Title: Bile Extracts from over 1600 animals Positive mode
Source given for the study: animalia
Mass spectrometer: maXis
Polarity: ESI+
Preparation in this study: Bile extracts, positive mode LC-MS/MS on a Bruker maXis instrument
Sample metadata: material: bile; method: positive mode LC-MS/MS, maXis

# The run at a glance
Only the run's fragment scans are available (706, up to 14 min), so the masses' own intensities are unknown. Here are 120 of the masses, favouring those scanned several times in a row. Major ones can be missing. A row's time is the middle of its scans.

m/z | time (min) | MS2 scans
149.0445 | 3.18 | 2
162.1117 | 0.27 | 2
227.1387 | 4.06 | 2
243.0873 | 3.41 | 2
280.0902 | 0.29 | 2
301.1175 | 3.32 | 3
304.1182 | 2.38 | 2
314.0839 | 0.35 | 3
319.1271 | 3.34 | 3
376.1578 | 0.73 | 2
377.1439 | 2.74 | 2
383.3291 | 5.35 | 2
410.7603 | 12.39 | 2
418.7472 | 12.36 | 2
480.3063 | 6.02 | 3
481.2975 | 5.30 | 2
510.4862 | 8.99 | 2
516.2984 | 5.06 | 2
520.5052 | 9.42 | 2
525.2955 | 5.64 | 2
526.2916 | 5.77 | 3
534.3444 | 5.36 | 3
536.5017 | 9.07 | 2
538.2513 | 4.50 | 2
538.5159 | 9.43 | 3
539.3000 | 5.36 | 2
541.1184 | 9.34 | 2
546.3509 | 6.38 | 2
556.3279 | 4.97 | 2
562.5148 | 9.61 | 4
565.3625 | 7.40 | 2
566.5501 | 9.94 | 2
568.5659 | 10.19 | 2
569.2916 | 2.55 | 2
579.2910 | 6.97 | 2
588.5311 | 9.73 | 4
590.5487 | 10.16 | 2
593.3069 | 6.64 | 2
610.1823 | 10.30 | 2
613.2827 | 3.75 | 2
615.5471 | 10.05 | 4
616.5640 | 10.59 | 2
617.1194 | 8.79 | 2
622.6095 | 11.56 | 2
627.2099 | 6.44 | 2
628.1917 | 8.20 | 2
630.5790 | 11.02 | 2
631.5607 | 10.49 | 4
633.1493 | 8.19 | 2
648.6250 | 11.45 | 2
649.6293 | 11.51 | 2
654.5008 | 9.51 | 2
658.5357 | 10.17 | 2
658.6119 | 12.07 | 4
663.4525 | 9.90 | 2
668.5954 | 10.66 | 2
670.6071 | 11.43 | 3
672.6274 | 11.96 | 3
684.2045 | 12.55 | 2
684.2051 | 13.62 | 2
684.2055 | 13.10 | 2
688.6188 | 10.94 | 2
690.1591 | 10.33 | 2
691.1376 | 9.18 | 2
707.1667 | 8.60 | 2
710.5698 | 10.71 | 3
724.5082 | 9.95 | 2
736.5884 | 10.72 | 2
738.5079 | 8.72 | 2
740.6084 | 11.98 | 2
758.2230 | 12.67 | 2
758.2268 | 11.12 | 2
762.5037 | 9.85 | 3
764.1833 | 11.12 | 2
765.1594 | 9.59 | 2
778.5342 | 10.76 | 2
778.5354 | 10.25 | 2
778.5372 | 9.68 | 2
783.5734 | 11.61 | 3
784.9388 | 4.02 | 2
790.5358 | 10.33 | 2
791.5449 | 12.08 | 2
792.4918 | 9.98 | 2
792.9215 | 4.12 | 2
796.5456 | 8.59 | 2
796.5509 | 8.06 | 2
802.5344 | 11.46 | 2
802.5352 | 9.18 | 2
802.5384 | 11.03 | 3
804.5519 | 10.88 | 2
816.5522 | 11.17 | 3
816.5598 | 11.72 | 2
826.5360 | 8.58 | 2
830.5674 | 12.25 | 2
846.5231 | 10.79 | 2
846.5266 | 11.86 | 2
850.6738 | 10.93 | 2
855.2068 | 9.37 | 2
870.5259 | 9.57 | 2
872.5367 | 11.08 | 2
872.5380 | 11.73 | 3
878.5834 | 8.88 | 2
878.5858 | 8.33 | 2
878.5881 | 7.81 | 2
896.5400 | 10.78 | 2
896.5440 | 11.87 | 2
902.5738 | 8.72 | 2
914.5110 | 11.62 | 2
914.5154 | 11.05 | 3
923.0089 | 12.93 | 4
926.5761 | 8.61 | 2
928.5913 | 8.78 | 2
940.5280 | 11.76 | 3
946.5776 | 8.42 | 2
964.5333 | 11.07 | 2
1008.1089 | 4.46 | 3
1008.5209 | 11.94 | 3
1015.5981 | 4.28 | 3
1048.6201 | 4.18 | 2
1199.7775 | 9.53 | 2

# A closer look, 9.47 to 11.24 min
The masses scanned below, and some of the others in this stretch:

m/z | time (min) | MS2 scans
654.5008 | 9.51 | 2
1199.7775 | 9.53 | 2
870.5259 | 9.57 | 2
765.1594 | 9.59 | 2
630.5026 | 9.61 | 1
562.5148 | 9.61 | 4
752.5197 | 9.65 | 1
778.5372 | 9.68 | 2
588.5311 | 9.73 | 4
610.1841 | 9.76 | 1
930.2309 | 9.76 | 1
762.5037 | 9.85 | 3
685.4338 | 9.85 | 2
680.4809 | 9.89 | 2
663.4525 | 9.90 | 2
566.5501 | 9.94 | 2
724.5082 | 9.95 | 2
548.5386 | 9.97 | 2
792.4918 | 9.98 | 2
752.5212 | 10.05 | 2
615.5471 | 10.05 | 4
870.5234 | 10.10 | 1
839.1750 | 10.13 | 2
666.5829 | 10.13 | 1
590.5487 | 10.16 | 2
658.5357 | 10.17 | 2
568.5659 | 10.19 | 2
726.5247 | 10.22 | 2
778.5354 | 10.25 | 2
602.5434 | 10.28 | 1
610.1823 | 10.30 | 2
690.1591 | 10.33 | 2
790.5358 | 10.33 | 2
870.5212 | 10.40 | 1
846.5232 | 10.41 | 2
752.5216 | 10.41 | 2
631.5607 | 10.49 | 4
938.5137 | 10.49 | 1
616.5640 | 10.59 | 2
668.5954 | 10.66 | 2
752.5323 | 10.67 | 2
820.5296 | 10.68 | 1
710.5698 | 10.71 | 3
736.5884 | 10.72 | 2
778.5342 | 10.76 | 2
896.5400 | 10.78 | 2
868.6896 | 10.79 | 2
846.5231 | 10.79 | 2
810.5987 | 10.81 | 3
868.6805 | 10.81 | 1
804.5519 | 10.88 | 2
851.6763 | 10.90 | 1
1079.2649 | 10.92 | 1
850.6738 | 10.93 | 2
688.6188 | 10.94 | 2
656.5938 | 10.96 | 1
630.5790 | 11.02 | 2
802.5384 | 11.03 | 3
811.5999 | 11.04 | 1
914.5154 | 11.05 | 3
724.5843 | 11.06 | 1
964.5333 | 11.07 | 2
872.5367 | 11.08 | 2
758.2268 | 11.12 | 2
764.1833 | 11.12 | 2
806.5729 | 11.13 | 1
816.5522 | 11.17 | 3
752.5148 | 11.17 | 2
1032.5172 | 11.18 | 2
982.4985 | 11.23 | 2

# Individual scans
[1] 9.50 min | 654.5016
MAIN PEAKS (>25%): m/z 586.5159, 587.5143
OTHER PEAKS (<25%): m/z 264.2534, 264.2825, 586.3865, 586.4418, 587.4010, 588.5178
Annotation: Likely inorganic or metal-containing ion. Estimated probability 0.80.

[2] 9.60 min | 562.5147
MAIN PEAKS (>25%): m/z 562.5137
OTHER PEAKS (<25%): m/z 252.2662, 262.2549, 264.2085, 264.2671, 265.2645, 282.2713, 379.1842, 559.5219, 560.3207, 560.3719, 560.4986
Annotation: Ion formula probably C36H68NO3+. This scan alone may not settle the call.

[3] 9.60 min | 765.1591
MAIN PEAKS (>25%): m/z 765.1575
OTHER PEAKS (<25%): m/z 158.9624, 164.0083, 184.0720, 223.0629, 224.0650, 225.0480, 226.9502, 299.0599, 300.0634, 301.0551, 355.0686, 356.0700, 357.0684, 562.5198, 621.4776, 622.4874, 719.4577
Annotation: Likely siloxane background ion. This scan alone may not settle the call. Estimated probability 0.93.

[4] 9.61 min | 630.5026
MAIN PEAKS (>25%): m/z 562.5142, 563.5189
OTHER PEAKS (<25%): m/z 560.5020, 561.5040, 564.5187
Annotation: Likely inorganic or metal-containing ion. Estimated probability 0.80.

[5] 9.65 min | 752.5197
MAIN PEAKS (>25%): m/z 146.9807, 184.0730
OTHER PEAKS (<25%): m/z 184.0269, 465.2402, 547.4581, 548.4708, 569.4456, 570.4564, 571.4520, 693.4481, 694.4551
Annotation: Ion formula probably C42H75NO8P+. Estimated probability 0.50.
Peak assignments:
  693.4481: C39H66O8P+
  465.2402: C25H38O6P+
  184.0730: C5H15NO4P+

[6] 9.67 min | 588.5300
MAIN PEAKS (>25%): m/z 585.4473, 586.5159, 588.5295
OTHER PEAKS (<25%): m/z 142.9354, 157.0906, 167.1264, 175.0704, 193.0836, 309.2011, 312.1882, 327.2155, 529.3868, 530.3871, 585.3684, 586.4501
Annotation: Ion formula probably C36H71NNaO3+. Another ion of the same compound would help confirm this.

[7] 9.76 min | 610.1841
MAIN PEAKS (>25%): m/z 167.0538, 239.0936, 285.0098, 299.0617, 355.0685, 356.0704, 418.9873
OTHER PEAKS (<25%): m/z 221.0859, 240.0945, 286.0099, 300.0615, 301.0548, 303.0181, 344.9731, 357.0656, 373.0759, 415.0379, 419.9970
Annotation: Likely siloxane background ion. Estimated probability 0.95.

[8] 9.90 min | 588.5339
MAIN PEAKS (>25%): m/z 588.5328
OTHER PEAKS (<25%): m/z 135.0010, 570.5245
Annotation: Likely inorganic or metal-containing ion. This scan alone may not settle the call. Estimated probability 0.78.

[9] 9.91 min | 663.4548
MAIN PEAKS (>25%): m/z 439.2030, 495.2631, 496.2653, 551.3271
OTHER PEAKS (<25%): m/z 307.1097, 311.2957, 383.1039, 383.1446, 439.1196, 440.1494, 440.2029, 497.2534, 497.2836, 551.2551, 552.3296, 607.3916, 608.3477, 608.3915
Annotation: [M+H]+ of C42H63O4P, probably Tris(2,4-di-tert-butylphenyl)phosphate, CC(C)(C)c1ccc(OP(=O)(Oc2ccc(C(C)(C)C)cc2C(C)(C)C)Oc2ccc(C(C)(C)C)cc2C(C)(C)C)c(C(C)(C)C)c1. Estimated probability 0.82.
Peak assignments:
  607.3916: C38H56O4P+
  551.3271: C34H48O4P+
  497.2836: C30H42O4P+
  495.2631: C30H40O4P+
  439.2030: C26H32O4P+
Chance of each structure for C42H63O4P [M+H]+:
  Tris(2,4-di-tert-butylphenyl)phosphate, CC(C)(C)c1ccc(OP(=O)(Oc2ccc(C(C)(C)C)cc2C(C)(C)C)Oc2ccc(C(C)(C)C)cc2C(C)(C)C)c(C(C)(C)C)c1, p=0.82
  not listed, p=0.18

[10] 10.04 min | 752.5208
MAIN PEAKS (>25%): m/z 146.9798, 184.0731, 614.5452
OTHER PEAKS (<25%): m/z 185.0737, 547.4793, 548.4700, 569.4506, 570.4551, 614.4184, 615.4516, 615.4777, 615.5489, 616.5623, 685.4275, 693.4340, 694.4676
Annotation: Ion C42H75NO8P+, likely [M+H]+ of C42H74NO8P; structure open. Estimated probability 0.76. Class: Glycerophospholipids.
Peak assignments:
  615.4516: C38H64O4P+
  614.4184: C33H61NO7P+
  184.0731: C5H15NO4P+

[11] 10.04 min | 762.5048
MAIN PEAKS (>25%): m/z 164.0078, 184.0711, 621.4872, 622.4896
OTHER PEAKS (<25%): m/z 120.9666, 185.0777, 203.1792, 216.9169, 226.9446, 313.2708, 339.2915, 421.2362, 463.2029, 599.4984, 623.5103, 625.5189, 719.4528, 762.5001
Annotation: Ion formula probably C43H73NO8P+. Estimated probability 0.76.
Peak assignments:
  762.5001: C43H73NO8P+ (precursor)
  625.5189: C41H69O4+
  621.4872: C41H65O4+
  421.2362: C20H38O7P+
  313.2708: C19H37O3+
  203.1792: C15H23+

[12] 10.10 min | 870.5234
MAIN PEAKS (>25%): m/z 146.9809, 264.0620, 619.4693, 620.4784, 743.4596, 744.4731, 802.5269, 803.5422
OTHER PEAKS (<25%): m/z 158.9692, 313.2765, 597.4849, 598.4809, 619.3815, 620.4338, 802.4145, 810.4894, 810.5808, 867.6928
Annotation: Ion formula probably C47H78NNaO10P+. Another ion of the same compound would help confirm this. Estimated probability 0.52.
Peak assignments:
  146.9809: C2H5NaO4P+

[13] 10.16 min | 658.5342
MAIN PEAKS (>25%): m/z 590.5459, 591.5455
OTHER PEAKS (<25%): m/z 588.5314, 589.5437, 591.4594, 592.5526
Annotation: Likely inorganic or metal-containing ion. Estimated probability 0.80.

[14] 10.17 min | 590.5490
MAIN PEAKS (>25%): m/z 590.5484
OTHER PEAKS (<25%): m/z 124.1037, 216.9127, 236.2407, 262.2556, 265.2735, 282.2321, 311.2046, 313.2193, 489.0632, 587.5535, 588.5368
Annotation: Ion formula probably C38H72NO3+. This scan alone may not settle the call.

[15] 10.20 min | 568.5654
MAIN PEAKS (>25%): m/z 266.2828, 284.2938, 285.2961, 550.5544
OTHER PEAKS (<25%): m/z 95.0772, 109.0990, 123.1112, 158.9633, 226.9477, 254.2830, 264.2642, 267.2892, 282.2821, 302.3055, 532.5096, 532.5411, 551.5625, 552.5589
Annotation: [M+H]+ of C36H73NO3. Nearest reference: Cer 36:0;O2; the fit is partial.
Peak assignments:
  550.5544: C36H72NO2+
  532.5411: C36H70NO+
  302.3055: C18H40NO2+
  284.2938: C18H38NO+
  266.2828: C18H36N+
  254.2830: C17H36N+

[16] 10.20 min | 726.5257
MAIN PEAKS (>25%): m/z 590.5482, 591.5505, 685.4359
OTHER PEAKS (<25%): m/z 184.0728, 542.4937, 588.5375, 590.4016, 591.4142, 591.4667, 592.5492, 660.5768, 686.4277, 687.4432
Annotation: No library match. Tentative formulas, best first: C44H72NO7+ 0.13.

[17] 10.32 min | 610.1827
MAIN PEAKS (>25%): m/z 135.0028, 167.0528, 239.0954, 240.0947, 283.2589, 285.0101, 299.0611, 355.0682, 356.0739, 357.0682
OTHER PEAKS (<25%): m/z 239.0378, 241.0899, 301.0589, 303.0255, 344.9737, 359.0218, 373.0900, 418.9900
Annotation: Likely siloxane background ion. Estimated probability 0.95.

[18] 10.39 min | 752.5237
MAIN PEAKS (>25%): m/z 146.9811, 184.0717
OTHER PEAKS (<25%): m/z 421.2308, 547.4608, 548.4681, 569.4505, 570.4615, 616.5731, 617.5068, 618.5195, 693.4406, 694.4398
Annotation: Tentatively the lipid PC 34:5 (C42H74NO8P, [M+H]+). Estimated probability 0.67.
Peak assignments:
  694.4398: C38H65NO8P+
  617.5068: C39H70O3P+
  184.0717: C5H15NO4P+

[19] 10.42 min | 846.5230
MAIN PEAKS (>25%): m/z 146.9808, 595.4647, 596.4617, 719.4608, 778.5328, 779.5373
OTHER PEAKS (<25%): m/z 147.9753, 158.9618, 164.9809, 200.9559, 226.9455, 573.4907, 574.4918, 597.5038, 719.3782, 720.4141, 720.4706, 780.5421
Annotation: Ion formula probably C45H78NNaO10P+. Another ion of the same compound would help confirm this. Estimated probability 0.54.
Peak assignments:
  720.4141: C37H64NNaO9P+
  573.4907: C37H65O4+
  200.9559: C4H3NaO6P+
  147.9753: CH4NNaO4P+
  146.9808: C2H5NaO4P+

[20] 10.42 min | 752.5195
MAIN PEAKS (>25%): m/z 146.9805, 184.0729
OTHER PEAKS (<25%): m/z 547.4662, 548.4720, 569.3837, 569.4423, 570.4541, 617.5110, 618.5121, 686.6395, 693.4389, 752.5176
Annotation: Ion formula probably C42H75NO8P+. Estimated probability 0.50.
Peak assignments:
  752.5176: C42H75NO8P+ (precursor)
  617.5110: C39H69O5+
  184.0729: C5H15NO4P+

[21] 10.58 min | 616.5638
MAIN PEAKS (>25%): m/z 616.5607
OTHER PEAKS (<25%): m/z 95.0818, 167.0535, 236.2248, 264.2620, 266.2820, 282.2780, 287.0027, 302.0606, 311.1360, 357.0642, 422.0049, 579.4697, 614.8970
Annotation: Ion formula probably C40H74NO3+.

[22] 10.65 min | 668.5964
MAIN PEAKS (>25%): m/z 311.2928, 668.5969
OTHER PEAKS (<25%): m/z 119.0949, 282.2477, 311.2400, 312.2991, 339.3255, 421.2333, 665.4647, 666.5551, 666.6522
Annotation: Likely inorganic or metal-containing ion. This scan alone may not settle the call. Estimated probability 0.78.

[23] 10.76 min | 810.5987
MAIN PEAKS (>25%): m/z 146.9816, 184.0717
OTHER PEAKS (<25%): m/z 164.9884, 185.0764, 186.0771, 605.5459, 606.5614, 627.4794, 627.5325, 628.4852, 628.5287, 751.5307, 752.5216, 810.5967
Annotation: Tentatively the lipid PC 38:4 (C46H84NO8P, [M+H]+). This scan alone may not settle the call. Estimated probability 0.64.
Peak assignments:
  752.5216: C42H75NO8P+
  751.5307: C43H76O8P+
  628.5287: C40H70NO4+
  627.5325: C41H71O4+
  184.0717: C5H15NO4P+

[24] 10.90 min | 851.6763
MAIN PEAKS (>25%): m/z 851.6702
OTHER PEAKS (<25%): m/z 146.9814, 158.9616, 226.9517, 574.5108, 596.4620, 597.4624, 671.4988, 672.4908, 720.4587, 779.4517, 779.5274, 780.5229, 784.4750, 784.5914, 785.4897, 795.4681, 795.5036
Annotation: Ion formula probably C50H93NO7P+. What was isolated is the M+1 isotope of that ion.

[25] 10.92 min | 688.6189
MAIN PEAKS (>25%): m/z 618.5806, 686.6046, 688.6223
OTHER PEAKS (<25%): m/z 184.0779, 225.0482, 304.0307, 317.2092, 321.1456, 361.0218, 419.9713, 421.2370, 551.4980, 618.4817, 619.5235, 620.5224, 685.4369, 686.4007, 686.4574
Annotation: Likely inorganic or metal-containing ion. This scan alone may not settle the call. Estimated probability 0.78.

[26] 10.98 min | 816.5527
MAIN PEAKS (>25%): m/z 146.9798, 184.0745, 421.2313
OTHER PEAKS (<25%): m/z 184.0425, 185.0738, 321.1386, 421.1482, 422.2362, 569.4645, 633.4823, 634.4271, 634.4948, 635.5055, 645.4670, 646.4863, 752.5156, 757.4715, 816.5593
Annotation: Ion formula probably C45H80NNaO8P+.
Peak assignments:
  816.5593: C45H80NNaO8P+ (precursor)
  757.4715: C42H71NaO8P+

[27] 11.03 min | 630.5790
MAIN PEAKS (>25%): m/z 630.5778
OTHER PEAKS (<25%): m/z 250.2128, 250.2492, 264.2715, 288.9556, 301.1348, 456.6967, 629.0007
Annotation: Ion formula probably C41H76NO3+. This scan alone may not settle the call.

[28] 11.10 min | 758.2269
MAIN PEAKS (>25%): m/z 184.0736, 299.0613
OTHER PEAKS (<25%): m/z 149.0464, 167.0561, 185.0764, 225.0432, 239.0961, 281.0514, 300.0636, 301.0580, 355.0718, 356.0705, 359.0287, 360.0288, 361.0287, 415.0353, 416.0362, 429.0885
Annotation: Likely siloxane background ion. Estimated probability 0.95.

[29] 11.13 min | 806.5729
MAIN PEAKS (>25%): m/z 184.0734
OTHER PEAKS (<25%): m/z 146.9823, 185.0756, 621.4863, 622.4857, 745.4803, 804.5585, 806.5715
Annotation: Tentatively the lipid PC 38:6 (C46H80NO8P, [M+H]+). This scan alone may not settle the call. Estimated probability 0.54.
Peak assignments:
  806.5715: C46H81NO8P+ (precursor)
  184.0734: C5H15NO4P+

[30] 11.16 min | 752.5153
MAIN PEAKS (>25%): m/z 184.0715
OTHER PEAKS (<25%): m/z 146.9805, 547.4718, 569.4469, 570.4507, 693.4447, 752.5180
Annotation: Ion formula probably C42H75NO8P+. Estimated probability 0.50.
Peak assignments:
  752.5180: C42H75NO8P+ (precursor)
  693.4447: C39H66O8P+
  547.4718: C35H63O4+
  184.0715: C5H15NO4P+

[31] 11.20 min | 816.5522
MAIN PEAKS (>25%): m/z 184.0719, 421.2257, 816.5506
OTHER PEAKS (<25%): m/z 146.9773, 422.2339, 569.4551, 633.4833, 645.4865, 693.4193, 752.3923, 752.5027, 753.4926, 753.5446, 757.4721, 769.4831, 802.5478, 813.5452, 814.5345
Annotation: Ion formula probably C45H80NNaO8P+.
Peak assignments:
  816.5506: C45H80NNaO8P+ (precursor)
  757.4721: C42H71NaO8P+
  422.2339: C26H32NO4+

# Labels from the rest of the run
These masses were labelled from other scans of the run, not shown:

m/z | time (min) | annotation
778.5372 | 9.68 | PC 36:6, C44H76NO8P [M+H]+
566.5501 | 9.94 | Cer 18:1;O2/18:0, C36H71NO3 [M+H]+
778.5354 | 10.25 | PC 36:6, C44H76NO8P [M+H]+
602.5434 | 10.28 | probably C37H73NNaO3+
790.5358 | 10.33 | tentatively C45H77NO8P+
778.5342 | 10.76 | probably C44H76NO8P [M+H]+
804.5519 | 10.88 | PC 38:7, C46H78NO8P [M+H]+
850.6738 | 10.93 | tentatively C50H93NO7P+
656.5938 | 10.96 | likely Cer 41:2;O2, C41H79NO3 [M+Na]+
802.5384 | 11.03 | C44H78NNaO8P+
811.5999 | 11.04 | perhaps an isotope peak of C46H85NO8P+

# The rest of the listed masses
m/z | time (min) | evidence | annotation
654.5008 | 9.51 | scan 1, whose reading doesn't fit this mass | no label
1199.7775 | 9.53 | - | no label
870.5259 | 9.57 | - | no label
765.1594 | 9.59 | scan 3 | probably a siloxane background ion
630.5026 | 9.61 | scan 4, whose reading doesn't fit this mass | no label
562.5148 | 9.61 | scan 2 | tentatively C36H68NO3+
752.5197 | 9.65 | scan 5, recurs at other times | tentatively C42H75NO8P+ (perhaps background, or a peak's tail)
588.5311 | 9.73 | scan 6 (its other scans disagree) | tentatively C36H71NNaO3+
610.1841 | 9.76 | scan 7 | probably a siloxane background ion
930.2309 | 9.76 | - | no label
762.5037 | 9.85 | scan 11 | tentatively C43H73NO8P+
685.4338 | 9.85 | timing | probably [M+Na]+ of the molecule that gives 663.4525 (likely Tris(2,4-di-tert-butylphenyl)phosphate), usually a lab contaminant
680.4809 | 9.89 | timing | probably [M+NH4]+ of the molecule that gives 663.4525 (likely Tris(2,4-di-tert-butylphenyl)phosphate), usually a lab contaminant
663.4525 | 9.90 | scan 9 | likely Tris(2,4-di-tert-butylphenyl)phosphate, C42H63O4P [M+H]+, usually a lab contaminant
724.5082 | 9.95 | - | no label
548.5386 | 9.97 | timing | probably [M+H-H2O]+ of the molecule that gives 566.5501 (Cer 18:1;O2/18:0)
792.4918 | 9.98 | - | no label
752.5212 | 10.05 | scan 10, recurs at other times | probably C42H74NO8P [M+H]+ (perhaps background, or a peak's tail)
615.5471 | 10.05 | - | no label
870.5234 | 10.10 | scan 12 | tentatively C47H78NNaO10P+
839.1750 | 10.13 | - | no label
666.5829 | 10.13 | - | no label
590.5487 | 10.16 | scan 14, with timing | tentatively C38H72NO3+, though it may just be [M+Na]+ of the molecule that gives 568.5659 (tentatively Cer 36:0;O2 or an isomer)
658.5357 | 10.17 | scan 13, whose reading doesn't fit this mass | no label
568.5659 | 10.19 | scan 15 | tentatively Cer 36:0;O2 or an isomer, C36H73NO3 [M+H]+
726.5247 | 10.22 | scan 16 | no label
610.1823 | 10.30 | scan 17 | probably a siloxane background ion
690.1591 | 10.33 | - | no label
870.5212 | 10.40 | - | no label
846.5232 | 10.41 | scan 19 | tentatively C45H78NNaO10P+
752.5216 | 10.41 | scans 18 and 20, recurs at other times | tentatively PC 34:5, C42H74NO8P [M+H]+ (perhaps background, or a peak's tail)
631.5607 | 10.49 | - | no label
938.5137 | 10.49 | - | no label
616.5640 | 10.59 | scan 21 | tentatively C40H74NO3+
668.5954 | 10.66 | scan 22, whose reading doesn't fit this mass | no label
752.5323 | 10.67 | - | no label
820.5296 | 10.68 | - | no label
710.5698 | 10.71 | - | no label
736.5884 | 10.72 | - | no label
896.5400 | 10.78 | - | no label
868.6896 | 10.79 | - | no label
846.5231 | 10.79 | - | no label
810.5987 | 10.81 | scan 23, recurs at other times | tentatively PC 38:4, C46H84NO8P [M+H]+ (perhaps background, or a peak's tail)
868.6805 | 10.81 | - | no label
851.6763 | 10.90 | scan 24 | perhaps an isotope peak of C50H93NO7P+
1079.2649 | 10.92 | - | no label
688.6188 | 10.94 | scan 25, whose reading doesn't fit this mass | no label
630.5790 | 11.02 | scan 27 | tentatively C41H76NO3+
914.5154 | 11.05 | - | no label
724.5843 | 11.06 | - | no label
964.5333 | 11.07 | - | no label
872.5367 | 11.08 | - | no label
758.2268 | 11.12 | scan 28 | probably a siloxane background ion
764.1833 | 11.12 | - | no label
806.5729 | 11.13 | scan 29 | tentatively PC 38:6, C46H80NO8P [M+H]+
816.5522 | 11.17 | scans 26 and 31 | tentatively C45H80NNaO8P+
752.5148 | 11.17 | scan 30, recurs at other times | tentatively C42H75NO8P+ (perhaps background, or a peak's tail)
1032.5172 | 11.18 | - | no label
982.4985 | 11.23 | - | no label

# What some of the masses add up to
- At 9.90 min, 3 masses probably come from one molecule, likely Tris(2,4-di-tert-butylphenyl)phosphate (C42H63O4P), usually a lab contaminant: 663.4525 [M+H]+, 685.4338 [M+Na]+ and 680.4809 [M+NH4]+.
- At 9.94 min, 2 masses probably come from one molecule, Cer 18:1;O2/18:0 (C36H71NO3): 566.5501 [M+H]+ and 548.5386 [M+H-H2O]+.